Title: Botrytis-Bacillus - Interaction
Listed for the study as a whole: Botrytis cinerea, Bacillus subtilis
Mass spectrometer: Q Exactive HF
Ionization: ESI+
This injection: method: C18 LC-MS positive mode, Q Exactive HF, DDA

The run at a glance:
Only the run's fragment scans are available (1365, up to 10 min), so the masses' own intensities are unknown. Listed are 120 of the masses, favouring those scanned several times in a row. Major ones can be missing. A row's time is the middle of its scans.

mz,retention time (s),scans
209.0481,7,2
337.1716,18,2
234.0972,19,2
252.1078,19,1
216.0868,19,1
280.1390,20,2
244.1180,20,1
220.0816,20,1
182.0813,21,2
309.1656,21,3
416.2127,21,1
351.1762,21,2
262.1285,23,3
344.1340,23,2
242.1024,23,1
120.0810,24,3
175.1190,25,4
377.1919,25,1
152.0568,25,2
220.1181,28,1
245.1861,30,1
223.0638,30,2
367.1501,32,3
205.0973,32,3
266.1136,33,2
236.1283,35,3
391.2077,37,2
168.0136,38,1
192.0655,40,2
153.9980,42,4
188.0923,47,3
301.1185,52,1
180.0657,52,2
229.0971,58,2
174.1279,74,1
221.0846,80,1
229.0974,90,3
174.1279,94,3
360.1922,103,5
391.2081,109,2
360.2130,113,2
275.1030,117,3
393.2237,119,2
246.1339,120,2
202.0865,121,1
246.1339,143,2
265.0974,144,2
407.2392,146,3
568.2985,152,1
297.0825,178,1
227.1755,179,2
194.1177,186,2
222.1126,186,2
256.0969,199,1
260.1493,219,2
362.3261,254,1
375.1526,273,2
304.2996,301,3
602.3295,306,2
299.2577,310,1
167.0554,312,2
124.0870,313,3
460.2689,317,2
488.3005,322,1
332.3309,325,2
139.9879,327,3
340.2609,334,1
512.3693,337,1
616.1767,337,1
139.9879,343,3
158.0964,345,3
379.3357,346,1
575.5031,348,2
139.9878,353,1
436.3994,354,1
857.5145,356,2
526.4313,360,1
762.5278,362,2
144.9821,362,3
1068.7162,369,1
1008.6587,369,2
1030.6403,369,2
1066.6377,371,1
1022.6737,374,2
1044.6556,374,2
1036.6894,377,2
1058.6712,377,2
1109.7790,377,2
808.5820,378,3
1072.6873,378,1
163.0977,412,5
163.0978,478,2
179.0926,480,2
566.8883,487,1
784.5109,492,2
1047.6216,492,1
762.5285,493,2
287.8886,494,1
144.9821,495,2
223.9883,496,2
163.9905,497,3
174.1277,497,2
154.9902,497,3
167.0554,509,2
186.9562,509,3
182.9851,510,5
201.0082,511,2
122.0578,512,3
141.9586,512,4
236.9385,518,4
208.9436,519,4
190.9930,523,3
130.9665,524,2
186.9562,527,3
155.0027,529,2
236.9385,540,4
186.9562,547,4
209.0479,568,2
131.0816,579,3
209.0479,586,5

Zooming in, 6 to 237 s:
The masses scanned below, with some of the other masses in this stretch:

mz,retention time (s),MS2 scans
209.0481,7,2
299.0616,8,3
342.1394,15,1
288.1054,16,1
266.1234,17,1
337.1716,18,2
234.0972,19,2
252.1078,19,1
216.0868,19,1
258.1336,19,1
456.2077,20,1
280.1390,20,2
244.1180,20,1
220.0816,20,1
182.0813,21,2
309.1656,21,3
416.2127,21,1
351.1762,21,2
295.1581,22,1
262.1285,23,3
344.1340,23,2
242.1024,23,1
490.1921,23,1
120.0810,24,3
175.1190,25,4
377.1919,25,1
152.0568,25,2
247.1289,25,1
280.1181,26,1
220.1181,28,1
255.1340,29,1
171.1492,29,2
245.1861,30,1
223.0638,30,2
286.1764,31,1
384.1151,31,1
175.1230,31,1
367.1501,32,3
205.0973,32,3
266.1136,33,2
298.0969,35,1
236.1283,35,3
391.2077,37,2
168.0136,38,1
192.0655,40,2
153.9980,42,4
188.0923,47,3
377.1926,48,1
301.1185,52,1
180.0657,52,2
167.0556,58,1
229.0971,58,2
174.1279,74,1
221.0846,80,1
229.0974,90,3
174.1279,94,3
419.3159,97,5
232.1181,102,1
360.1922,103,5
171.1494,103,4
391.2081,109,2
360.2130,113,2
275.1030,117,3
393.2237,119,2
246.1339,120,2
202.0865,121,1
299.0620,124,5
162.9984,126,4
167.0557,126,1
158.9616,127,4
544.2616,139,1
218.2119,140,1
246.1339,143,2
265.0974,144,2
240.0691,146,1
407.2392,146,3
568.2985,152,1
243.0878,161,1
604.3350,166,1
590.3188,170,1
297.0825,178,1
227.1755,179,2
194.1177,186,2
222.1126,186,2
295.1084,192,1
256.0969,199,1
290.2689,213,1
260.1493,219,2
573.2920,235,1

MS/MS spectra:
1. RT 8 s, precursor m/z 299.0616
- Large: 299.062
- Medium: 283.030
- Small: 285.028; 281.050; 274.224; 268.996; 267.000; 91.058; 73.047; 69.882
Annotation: Reads as metal adduct ion. (p = 0.52)

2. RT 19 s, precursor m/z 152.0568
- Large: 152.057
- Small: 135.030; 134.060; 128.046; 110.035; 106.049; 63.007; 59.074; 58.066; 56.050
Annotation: Ion formula C5H6N5O+; adduct and structure open.

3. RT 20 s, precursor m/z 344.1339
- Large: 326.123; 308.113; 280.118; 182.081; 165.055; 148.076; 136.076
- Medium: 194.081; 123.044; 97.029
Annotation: Ion C15H22NO8+, likely [M+H]+ of C15H21NO8; structure open. (p = 0.98).
Peaks:
326.123 C15H20NO7+
308.113 C15H18NO6+
280.118 C14H18NO5+
194.081 C10H12NO3+
182.081 C9H12NO3+
165.055 C9H9O3+
148.076 C9H10NO+
136.076 C8H10NO+
123.044 C7H7O2+
97.029 C5H5O2+
Possible structures for C15H21NO8 [M+H]+ (probability):
0.18 N-(1-deoxy-fructopyranos-1-yl)-tyrosine betaine, O=C(O)C(Cc1ccc(O)cc1)NCC1(O)OCC(O)C(O)C1O
0.17 N-Fructosyl tyrosine, O=C(O)C(Cc1ccc(O)cc1)NCC1(O)OC(CO)C(O)C1O
0.03 O=C(O)C(Cc1ccc(O)cc1)NCC(=O)C(O)C(O)C(O)CO
0.62 other

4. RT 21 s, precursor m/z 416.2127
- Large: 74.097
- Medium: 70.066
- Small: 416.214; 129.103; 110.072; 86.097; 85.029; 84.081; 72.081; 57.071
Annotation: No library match. No confident formula. Fragments with one fitting formula: 129.103 C6H13N2O+, 110.072 C5H8N3+, 86.097 C5H12N+, 84.081 C5H10N+, 74.097 C4H12N+, 72.081 C4H10N+, 57.071 C4H9+.

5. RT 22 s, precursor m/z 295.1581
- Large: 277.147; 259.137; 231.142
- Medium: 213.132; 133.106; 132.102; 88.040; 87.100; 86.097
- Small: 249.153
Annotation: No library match. No confident formula. Precursor loses H2O to 277.147, 2 H2O to 259.137, CH2O2 + H2O to 231.142, C6H10O5 to 133.106. Fragments with one fitting formula: 88.040 C3H6NO2+, 86.097 C5H12N+. Possible markers: 86.097 (leucine or isoleucine immonium).

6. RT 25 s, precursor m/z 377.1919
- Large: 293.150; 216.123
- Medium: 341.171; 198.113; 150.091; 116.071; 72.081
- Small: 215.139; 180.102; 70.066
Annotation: Ion C16H29N2O8+, likely [M+H]+ of C16H28N2O8; structure open. (p = 0.95). Class: Carboxylic acids and derivatives.
Peaks:
341.171 C16H25N2O6+
293.150 C15H21N2O4+
216.123 C10H18NO4+
215.139 C10H19N2O3+
198.113 C10H16NO3+
180.102 C10H14NO2+
150.091 C9H12NO+
116.071 C5H10NO2+
72.081 C4H10N+
70.066 C4H8N+
Possible structures for C16H28N2O8 [M+H]+ (probability):
0.14 CC(C)C(NCC(=O)C(O)C(O)C(O)CO)C(=O)N1CCCC1C(=O)O (in silico)
0.86 other

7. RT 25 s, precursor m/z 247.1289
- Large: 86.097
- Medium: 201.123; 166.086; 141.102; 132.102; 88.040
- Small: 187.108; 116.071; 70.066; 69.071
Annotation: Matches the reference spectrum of aspartylleucine. Formula C10H18N2O5, ion [M+H]+, structure CC(C)CC(NC(=O)C(N)CC(=O)O)C(=O)O. No standard was run, so an isomer is possible.
Peaks:
201.123 C9H17N2O3+
187.108 C8H15N2O3+
166.086 C9H12NO2+
141.102 C7H13N2O+
132.102 C6H14NO2+
116.071 C5H10NO2+
88.040 C3H6NO2+
86.097 C5H12N+
70.066 C4H8N+
69.071 C5H9+

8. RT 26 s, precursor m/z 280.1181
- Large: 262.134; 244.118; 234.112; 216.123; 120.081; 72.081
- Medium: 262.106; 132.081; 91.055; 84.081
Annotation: Ion formula C14H18NO5+; adduct and structure open. (p = 0.98).
Peaks:
234.112 C13H16NO3+
132.081 C9H10N+
120.081 C8H10N+
91.055 C7H7+
84.081 C5H10N+
72.081 C4H10N+

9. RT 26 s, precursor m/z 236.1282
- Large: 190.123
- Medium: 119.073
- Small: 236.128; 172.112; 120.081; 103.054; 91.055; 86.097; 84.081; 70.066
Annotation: Ion C13H18NO3+, likely [M+H]+ of C13H17NO3; structure open. (p = 0.99). Class: Carboxylic acids and derivatives.
Peaks:
236.128 C13H18NO3+ (precursor)
190.123 C12H16NO+
172.112 C12H14N+
120.081 C8H10N+
119.073 C8H9N+•
91.055 C7H7+
70.066 C4H8N+
Possible structures for C13H17NO3 [M+H]+ (probability):
0.19 CC(=O)C(C)NC(Cc1ccccc1)C(=O)O (in silico)
0.81 other

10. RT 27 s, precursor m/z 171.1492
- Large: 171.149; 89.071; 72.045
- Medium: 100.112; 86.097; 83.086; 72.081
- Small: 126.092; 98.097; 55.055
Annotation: Ion C9H19N2O+, likely [M+H]+ of C9H18N2O; structure open. (p = 0.90).
Peaks:
171.149 C9H19N2O+ (precursor)
126.092 C7H12NO+
100.112 C6H14N+
98.097 C6H12N+
89.071 C3H9N2O+
86.097 C5H12N+
83.086 C6H11+
72.081 C4H10N+
72.045 C3H6NO+
55.055 C4H7+
Possible structures for C9H18N2O [M+H]+ (probability):
0.41 3-Cyclohexyl-1,1-dimethylurea, CN(C)C(=O)NC1CCCCC1
0.59 other

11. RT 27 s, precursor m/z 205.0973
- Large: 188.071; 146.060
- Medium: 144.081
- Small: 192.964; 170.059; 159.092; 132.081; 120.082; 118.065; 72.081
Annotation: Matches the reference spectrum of Tryptophan. Formula C11H12N2O2, ion [M+H]+, structure NC(Cc1c[nH]c2ccccc12)C(=O)O. Alternative with the same formula: O=C(O)CNCc1c[nH]c2ccccc12. (Indoles and derivatives).
Peaks:
188.071 C11H10NO2+
159.092 C10H11N2+
146.060 C9H8NO+
144.081 C10H10N+
132.081 C9H10N+
118.065 C8H8N+

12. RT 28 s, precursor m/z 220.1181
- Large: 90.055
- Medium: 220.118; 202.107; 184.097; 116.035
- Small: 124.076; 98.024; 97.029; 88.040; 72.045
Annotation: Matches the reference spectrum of pantothenic acid. Formula C9H17NO5, ion [M+H]+, structure C(=O)(NCCC(=O)O)C(O)C(C)(C)CO.
Peaks:
220.118 C9H18NO5+ (precursor)
202.107 C9H16NO4+
184.097 C9H14NO3+
124.076 C7H10NO+
116.035 C4H6NO3+ (*C(=O)NCCC(=O)O)
98.024 C4H4NO2+
90.055 C3H8NO2+
72.045 C3H6NO+

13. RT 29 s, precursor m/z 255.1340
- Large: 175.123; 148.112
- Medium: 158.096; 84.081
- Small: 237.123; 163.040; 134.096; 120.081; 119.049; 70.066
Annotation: Tentatively pyrraline, NC(CCCCn1c(C=O)ccc1CO)C(=O)O (C12H18N2O4, [M+H]+). (p = 0.67). Class: Carboxylic acids and derivatives.
Peaks:
237.123 C12H17N2O3+
175.123 C11H15N2+
163.040 C9H7O3+
158.096 C11H12N+
148.112 C10H14N+
134.096 C9H12N+
120.081 C8H10N+
119.049 C8H7O+
84.081 C5H10N+
70.066 C4H8N+
Possible structures for C12H18N2O4 [M+H]+ (probability):
0.67 pyrraline, NC(CCCCn1c(C=O)ccc1CO)C(=O)O
0.04 NC(CCCCc1cc(CO)[nH]c1C=O)C(=O)O
0.29 other

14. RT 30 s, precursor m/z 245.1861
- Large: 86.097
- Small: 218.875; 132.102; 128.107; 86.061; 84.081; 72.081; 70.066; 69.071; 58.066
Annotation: Tentatively H-Leu-Ile-OH, CCC(C)C(NC(=O)C(N)CC(C)C)C(=O)O or a related isomer (C12H24N2O3, [M+H]+). (p = 0.56).
Peaks:
86.097 C5H12N+
86.061 C4H8NO+
84.081 C5H10N+
70.066 C4H8N+
69.071 C5H9+

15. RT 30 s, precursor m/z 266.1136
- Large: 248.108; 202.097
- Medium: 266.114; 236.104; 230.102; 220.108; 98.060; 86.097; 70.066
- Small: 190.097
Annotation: Ion C12H16N3O4+, likely [M+H]+ of C12H15N3O4; structure open. A better scan would help confirm this. (p = 0.73).
Peaks:
266.114 C12H16N3O4+ (precursor)
236.104 C11H14N3O3+
220.108 C11H14N3O2+
202.097 C11H12N3O+
98.060 C5H8NO+
86.097 C5H12N+
70.066 C4H8N+

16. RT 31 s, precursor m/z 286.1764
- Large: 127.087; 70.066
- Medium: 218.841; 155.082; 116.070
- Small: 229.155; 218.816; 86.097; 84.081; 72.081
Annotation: Ion C13H24N3O4+, likely [M+H]+ of C13H23N3O4; structure open. (p = 0.98).
Peaks:
229.155 C11H21N2O3+
155.082 C7H11N2O2+
127.087 C6H11N2O+
116.070 C5H10NO2+
86.097 C5H12N+
84.081 C5H10N+
72.081 C4H10N+
70.066 C4H8N+
Possible structures for C13H23N3O4 [M+H]+ (probability):
0.16 Gly-Pro-Ile, CCC(C)C(NC(=O)C1CCCN1C(=O)CN)C(=O)O
0.10 Gly-Pro-Leu, CC(C)CC(NC(=O)C1CCCN1C(=O)CN)C(=O)O
0.74 other

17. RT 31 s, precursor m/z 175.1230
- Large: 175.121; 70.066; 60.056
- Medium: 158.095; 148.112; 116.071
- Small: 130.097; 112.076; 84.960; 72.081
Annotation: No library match. No confident formula. Precursor loses HCN to 148.112. Fragments with one fitting formula: 148.112 C10H14N+, 72.081 C4H10N+, 70.066 C4H8N+. Possible markers: 70.066 (proline immonium).

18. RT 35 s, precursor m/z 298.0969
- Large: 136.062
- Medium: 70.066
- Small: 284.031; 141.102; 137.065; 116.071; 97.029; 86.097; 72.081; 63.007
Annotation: [M+H]+ of C11H15N5O3S, probably 5'-methylthioadenosine, CSCC1OC(n2cnc3c(N)ncnc32)C(O)C1O. (p = 0.86). Class: 5'-deoxyribonucleosides.
Peaks:
136.062 C5H6N5+ protonated adenine
116.071 C5H10NO2+
86.097 C5H12N+
70.066 C4H8N+
63.007 CH3O3+
Possible structures for C11H15N5O3S [M+H]+ (probability):
0.86 5'-methylthioadenosine, CSCC1OC(n2cnc3c(N)ncnc32)C(O)C1O
0.14 other

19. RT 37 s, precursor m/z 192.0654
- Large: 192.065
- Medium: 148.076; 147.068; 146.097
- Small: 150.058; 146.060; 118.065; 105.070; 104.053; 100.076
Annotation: Ion C10H10NO3+, likely [M+H]+ of C10H9NO3; structure open. (p = 0.87).
Peaks:
192.065 C10H10NO3+ (precursor)
148.076 C9H10NO+
147.068 C9H9NO+•
146.060 C9H8NO+
118.065 C8H8N+
105.070 C8H9+
Possible structures for C10H9NO3 [M+H]+ (probability):
0.27 5-hydroxyindole-3-acetic acid, O=C(O)Cc1c[nH]c2ccc(O)cc12
0.73 other

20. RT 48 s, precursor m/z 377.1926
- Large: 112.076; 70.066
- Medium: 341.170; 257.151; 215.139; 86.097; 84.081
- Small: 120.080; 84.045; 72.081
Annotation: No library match. Ranked ion formulas (unconfirmed): C16H29N2O8+, score 0.17. Fragments with one fitting formula: 112.076 C6H10NO+, 86.097 C5H12N+, 84.081 C5H10N+, 84.045 C4H6NO+, 72.081 C4H10N+, 70.066 C4H8N+. Possible markers: 86.097 (leucine or isoleucine immonium), 84.081 (lysine or pipecolate immonium), 70.066 (proline immonium).

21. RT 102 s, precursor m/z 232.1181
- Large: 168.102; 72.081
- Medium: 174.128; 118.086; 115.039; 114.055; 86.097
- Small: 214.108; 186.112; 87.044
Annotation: Tentatively CC(C)C(NC(=O)CCCC(=O)O)C(=O)O or a related isomer (C10H17NO5, [M+H]+). (p = 0.52). Class: Carboxylic acids and derivatives.
Peaks:
214.108 C10H16NO4+
186.112 C9H16NO3+
168.102 C9H14NO2+
118.086 C5H12NO2+
115.039 C5H7O3+
114.055 C5H8NO2+
87.044 C4H7O2+
86.097 C5H12N+
72.081 C4H10N+
Possible structures for C10H17NO5 [M+H]+ (probability):
0.46 CC(C)C(NC(=O)CCCC(=O)O)C(=O)O
0.54 other

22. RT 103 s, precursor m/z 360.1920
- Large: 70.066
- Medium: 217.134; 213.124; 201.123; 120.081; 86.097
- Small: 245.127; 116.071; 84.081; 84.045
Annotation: Ion C19H26N3O4+, likely [M+H]+ of C19H25N3O4; structure open. (p = 0.86).
Peaks:
217.134 C13H17N2O+
213.124 C10H17N2O3+
201.123 C9H17N2O3+
120.081 C8H10N+
116.071 C5H10NO2+
86.097 C5H12N+
84.081 C5H10N+
84.045 C4H6NO+
70.066 C4H8N+
Possible structures for C19H25N3O4 [M+H]+ (probability):
0.49 Pro-Phe-Pro, O=C(NC(Cc1ccccc1)C(=O)N1CCCC1C(=O)O)C1CCCN1
0.06 Phe-Pro-Pro, NC(Cc1ccccc1)C(=O)N1CCCC1C(=O)N1CCCC1C(=O)O
0.45 other

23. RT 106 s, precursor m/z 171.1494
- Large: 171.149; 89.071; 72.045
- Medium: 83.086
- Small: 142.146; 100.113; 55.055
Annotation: Ion C9H19N2O+, likely [M+H]+ of C9H18N2O; structure open. (p = 0.90).
Peaks:
171.149 C9H19N2O+ (precursor)
100.113 C6H14N+
89.071 C3H9N2O+
83.086 C6H11+
72.045 C3H6NO+
55.055 C4H7+
Possible structures for C9H18N2O [M+H]+ (probability):
0.28 3-Cyclohexyl-1,1-dimethylurea, CN(C)C(=O)NC1CCCCC1
0.72 other

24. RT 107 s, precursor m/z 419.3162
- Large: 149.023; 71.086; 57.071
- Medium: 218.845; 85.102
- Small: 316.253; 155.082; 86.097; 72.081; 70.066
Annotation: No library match. No confident formula. Fragments with one fitting formula: 155.082 C7H11N2O2+, 86.097 C5H12N+, 85.102 C6H13+, 72.081 C4H10N+, 71.086 C5H11+, 70.066 C4H8N+, 57.071 C4H9+.

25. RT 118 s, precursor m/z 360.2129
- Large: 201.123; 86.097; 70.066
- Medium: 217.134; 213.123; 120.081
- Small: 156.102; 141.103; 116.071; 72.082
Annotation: Ion C16H30N3O6+, likely [M+H]+ of C16H29N3O6; structure open. (p = 0.94).
Peaks:
217.134 C13H17N2O+
213.123 C10H17N2O3+
201.123 C9H17N2O3+
156.102 C8H14NO2+
141.103 C7H13N2O+
120.081 C8H10N+
116.071 C5H10NO2+
86.097 C5H12N+
72.082 C4H10N+
70.066 C4H8N+
Possible structures for C16H29N3O6 [M+H]+ (probability):
0.11 Ile-Asp-Ile, CCC(C)C(N)C(=O)NC(CC(=O)O)C(=O)NC(C(=O)O)C(C)CC
0.08 Leu-Asp-Leu, CC(C)CC(N)C(=O)NC(CC(=O)O)C(=O)NC(CC(C)C)C(=O)O
0.07 Leu-Asp-Ile, CCC(C)C(NC(=O)C(CC(=O)O)NC(=O)C(N)CC(C)C)C(=O)O
0.06 Ile-Asp-Leu, CCC(C)C(N)C(=O)NC(CC(=O)O)C(=O)NC(CC(C)C)C(=O)O
0.68 other

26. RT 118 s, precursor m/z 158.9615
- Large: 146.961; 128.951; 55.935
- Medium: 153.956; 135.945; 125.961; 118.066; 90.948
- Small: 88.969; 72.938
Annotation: Reads as salt cluster ion. (p = 0.80)

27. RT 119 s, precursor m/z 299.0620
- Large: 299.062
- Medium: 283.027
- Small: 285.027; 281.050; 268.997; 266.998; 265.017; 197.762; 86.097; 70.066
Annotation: Reads as metal adduct ion. (p = 0.50)

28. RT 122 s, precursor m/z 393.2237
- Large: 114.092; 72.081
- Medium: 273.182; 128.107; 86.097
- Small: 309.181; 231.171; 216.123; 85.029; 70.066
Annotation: Ion C17H33N2O8+, likely [M+H]+ of C17H32N2O8; structure open. (p = 0.84). Class: Carboxylic acids and derivatives.
Peaks:
309.181 C16H25N2O4+
273.182 C13H25N2O4+
231.171 C11H23N2O3+
216.123 C10H18NO4+
128.107 C7H14NO+
114.092 C6H12NO+
86.097 C5H12N+
85.029 C4H5O2+
72.081 C4H10N+
70.066 C4H8N+

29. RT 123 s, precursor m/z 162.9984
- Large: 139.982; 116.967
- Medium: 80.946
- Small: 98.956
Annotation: Reads as inorganic or metal-containing ion. (p = 0.80)

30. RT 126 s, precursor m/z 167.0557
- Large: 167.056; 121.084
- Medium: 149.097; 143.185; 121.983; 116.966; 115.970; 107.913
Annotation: Reads as inorganic or metal-containing ion. A better scan would help confirm this. (p = 0.76)

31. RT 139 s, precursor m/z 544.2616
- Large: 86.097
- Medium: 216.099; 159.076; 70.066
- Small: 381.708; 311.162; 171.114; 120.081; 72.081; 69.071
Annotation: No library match. No confident formula. Fragments with one fitting formula: 171.114 C8H15N2O2+, 159.076 C6H11N2O3+, 120.081 C8H10N+, 86.097 C5H12N+, 72.081 C4H10N+, 70.066 C4H8N+. Possible markers: 86.097 (leucine or isoleucine immonium), 70.066 (proline immonium).

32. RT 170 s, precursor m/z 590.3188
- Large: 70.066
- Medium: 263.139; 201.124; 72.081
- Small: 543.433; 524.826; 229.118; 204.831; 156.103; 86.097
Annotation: Tentatively CC(C)CC(N)C(=O)NC(C(=O)NC(Cc1ccccc1)C(=O)N1CCCC1C(=O)NC(CC(=O)O)C(=O)O)C(C)C or a related isomer (C29H43N5O8, [M+H]+). (p = 0.51).
Peaks:
263.139 C14H19N2O3+
229.118 C8H15N5O3+•
201.124 C9H17N2O3+
86.097 C5H12N+
72.081 C4H10N+
70.066 C4H8N+

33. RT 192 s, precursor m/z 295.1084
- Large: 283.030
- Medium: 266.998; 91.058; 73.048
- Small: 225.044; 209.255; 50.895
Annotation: Tentative composition C17H15N2O3+. A better scan would help confirm this. Some main peaks are unassigned, so the spectrum may be mixed.

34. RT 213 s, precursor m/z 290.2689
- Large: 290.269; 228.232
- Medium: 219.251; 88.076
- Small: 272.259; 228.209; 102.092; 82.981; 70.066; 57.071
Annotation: Tentatively 2-[decyl-[2-(2-hydroxyethoxy)ethyl]amino]ethanol, CCCCCCCCCCN(CCO)CCOCCO or a related isomer (C16H35NO3, [M+H]+). (p = 0.68). Class: Organonitrogen compounds.
Peaks:
290.269 C16H36NO3+ (precursor)
272.259 C16H34NO2+
228.232 C14H30NO+
102.092 C5H12NO+
88.076 C4H10NO+
70.066 C4H8N+
57.071 C4H9+

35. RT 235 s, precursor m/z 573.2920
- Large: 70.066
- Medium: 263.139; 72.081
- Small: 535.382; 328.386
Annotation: Ion C29H41N4O8+, likely [M+H]+ of C29H40N4O8; structure open. This ion alone may not settle the call. (p = 0.83).
Peaks:
263.139 C14H19N2O3+
72.081 C4H10N+
70.066 C4H8N+

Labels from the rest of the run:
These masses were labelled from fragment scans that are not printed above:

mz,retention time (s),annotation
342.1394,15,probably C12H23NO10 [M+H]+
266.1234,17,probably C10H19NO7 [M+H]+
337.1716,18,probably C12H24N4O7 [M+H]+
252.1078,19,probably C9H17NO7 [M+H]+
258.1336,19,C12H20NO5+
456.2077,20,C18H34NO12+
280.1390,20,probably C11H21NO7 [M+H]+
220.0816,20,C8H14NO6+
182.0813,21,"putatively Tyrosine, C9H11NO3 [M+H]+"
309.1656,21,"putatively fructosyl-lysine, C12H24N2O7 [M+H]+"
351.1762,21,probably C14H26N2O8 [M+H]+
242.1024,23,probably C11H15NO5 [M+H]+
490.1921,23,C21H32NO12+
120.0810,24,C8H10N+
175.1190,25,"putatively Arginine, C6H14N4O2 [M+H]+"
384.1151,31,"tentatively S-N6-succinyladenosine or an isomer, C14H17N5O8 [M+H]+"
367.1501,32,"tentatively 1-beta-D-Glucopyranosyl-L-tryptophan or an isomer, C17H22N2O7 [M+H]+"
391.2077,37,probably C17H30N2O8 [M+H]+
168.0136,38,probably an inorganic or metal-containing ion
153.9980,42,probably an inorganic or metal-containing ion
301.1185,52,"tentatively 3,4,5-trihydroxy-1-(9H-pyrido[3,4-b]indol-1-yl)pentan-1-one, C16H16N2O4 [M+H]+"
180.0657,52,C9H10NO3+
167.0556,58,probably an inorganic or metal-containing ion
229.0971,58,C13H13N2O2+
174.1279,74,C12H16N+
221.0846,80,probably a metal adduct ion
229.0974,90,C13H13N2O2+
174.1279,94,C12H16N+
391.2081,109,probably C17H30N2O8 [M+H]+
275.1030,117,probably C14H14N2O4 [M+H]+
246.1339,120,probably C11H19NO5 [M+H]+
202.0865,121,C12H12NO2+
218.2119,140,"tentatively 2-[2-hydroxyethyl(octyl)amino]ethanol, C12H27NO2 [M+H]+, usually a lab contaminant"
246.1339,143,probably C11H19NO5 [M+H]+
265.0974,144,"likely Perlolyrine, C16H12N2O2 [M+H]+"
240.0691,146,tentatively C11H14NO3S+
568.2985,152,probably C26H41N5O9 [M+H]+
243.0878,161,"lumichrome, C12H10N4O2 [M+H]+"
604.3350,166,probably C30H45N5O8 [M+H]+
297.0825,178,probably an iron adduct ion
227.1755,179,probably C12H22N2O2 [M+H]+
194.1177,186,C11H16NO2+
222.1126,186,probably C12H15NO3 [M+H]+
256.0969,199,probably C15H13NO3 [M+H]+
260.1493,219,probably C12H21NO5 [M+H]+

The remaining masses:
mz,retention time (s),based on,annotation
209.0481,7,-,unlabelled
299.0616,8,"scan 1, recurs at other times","probably a metal adduct ion (perhaps background, or a peak's tail)"
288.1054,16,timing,probably [M+Na]+ of the molecule that gives 266.1234 (C10H19NO7)
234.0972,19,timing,probably [M+H-H2O]+ of the molecule that gives 252.1078 (C9H17NO7)
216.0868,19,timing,probably [M+H-2H2O]+ of the molecule that gives 252.1078 (C9H17NO7)
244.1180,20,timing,probably [M+H-2H2O]+ of the molecule that gives 280.1390 (C11H21NO7)
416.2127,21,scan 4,unlabelled
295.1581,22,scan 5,unlabelled
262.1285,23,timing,probably [M+H-H2O]+ of the molecule that gives 280.1390 (C11H21NO7)
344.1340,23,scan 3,probably C15H21NO8 [M+H]+
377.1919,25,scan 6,probably C16H28N2O8 [M+H]+
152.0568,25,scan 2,probably C5H6N5O+
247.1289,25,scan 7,"putatively aspartylleucine or an isomer, C10H18N2O5 [M+H]+"
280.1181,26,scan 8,C14H18NO5+
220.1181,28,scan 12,"putatively pantothenic acid, C9H17NO5 [M+H]+"
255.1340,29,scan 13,"tentatively pyrraline, C12H18N2O4 [M+H]+"
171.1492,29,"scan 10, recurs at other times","probably C9H18N2O [M+H]+ (perhaps background, or a peak's tail)"
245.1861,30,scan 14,"tentatively H-Leu-Ile-OH or an isomer, C12H24N2O3 [M+H]+"
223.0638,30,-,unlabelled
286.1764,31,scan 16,probably C13H23N3O4 [M+H]+
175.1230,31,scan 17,unlabelled
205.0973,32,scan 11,"putatively Tryptophan or an isomer, C11H12N2O2 [M+H]+"
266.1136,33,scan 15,probably C12H15N3O4 [M+H]+
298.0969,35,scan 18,"likely 5'-methylthioadenosine, C11H15N5O3S [M+H]+"
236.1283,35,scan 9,probably C13H17NO3 [M+H]+
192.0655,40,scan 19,probably C10H9NO3 [M+H]+
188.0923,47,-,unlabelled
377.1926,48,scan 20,unlabelled
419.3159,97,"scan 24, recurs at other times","unlabelled (perhaps background, or a peak's tail)"
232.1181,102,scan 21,"tentatively CC(C)C(NC(=O)CCCC(=O)O)C(=O)O or an isomer, C10H17NO5 [M+H]+"
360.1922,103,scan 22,probably C19H25N3O4 [M+H]+
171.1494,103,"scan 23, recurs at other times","probably C9H18N2O [M+H]+ (perhaps background, or a peak's tail)"
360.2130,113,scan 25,probably C16H29N3O6 [M+H]+
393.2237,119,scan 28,probably C17H32N2O8 [M+H]+
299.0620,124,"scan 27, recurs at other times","probably a metal adduct ion (perhaps background, or a peak's tail)"
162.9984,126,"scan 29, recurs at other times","probably an inorganic or metal-containing ion (perhaps background, or a peak's tail)"
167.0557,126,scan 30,probably an inorganic or metal-containing ion
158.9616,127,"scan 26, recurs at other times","probably a salt cluster ion (perhaps background, or a peak's tail)"
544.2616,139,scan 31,unlabelled
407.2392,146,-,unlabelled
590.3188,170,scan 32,"tentatively CC(C)CC(N)C(=O)NC(C(=O)NC(Cc1ccccc1)C(=O)N1CCCC1C(=O)NC(CC(=O)O)C(=O)O)C(C)C or an isomer, C29H43N5O8 [M+H]+"
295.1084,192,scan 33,tentatively C17H15N2O3+ (the spectrum may be mixed)
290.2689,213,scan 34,"tentatively 2-[decyl-[2-(2-hydroxyethoxy)ethyl]amino]ethanol or an isomer, C16H35NO3 [M+H]+, usually a lab contaminant"
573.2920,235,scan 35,probably C29H40N4O8 [M+H]+

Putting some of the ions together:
- At 17 s, 2 masses probably come from one molecule, C10H19NO7: 266.1234 [M+H]+ and 288.1054 [M+Na]+.
- At 19 s, 3 masses probably come from one molecule, C9H17NO7: 252.1078 [M+H]+, 234.0972 [M+H-H2O]+ and 216.0868 [M+H-2H2O]+.
- At 20 s, 3 masses probably come from one molecule, C11H21NO7: 280.1390 [M+H]+, 262.1285 [M+H-H2O]+ and 244.1180 [M+H-2H2O]+.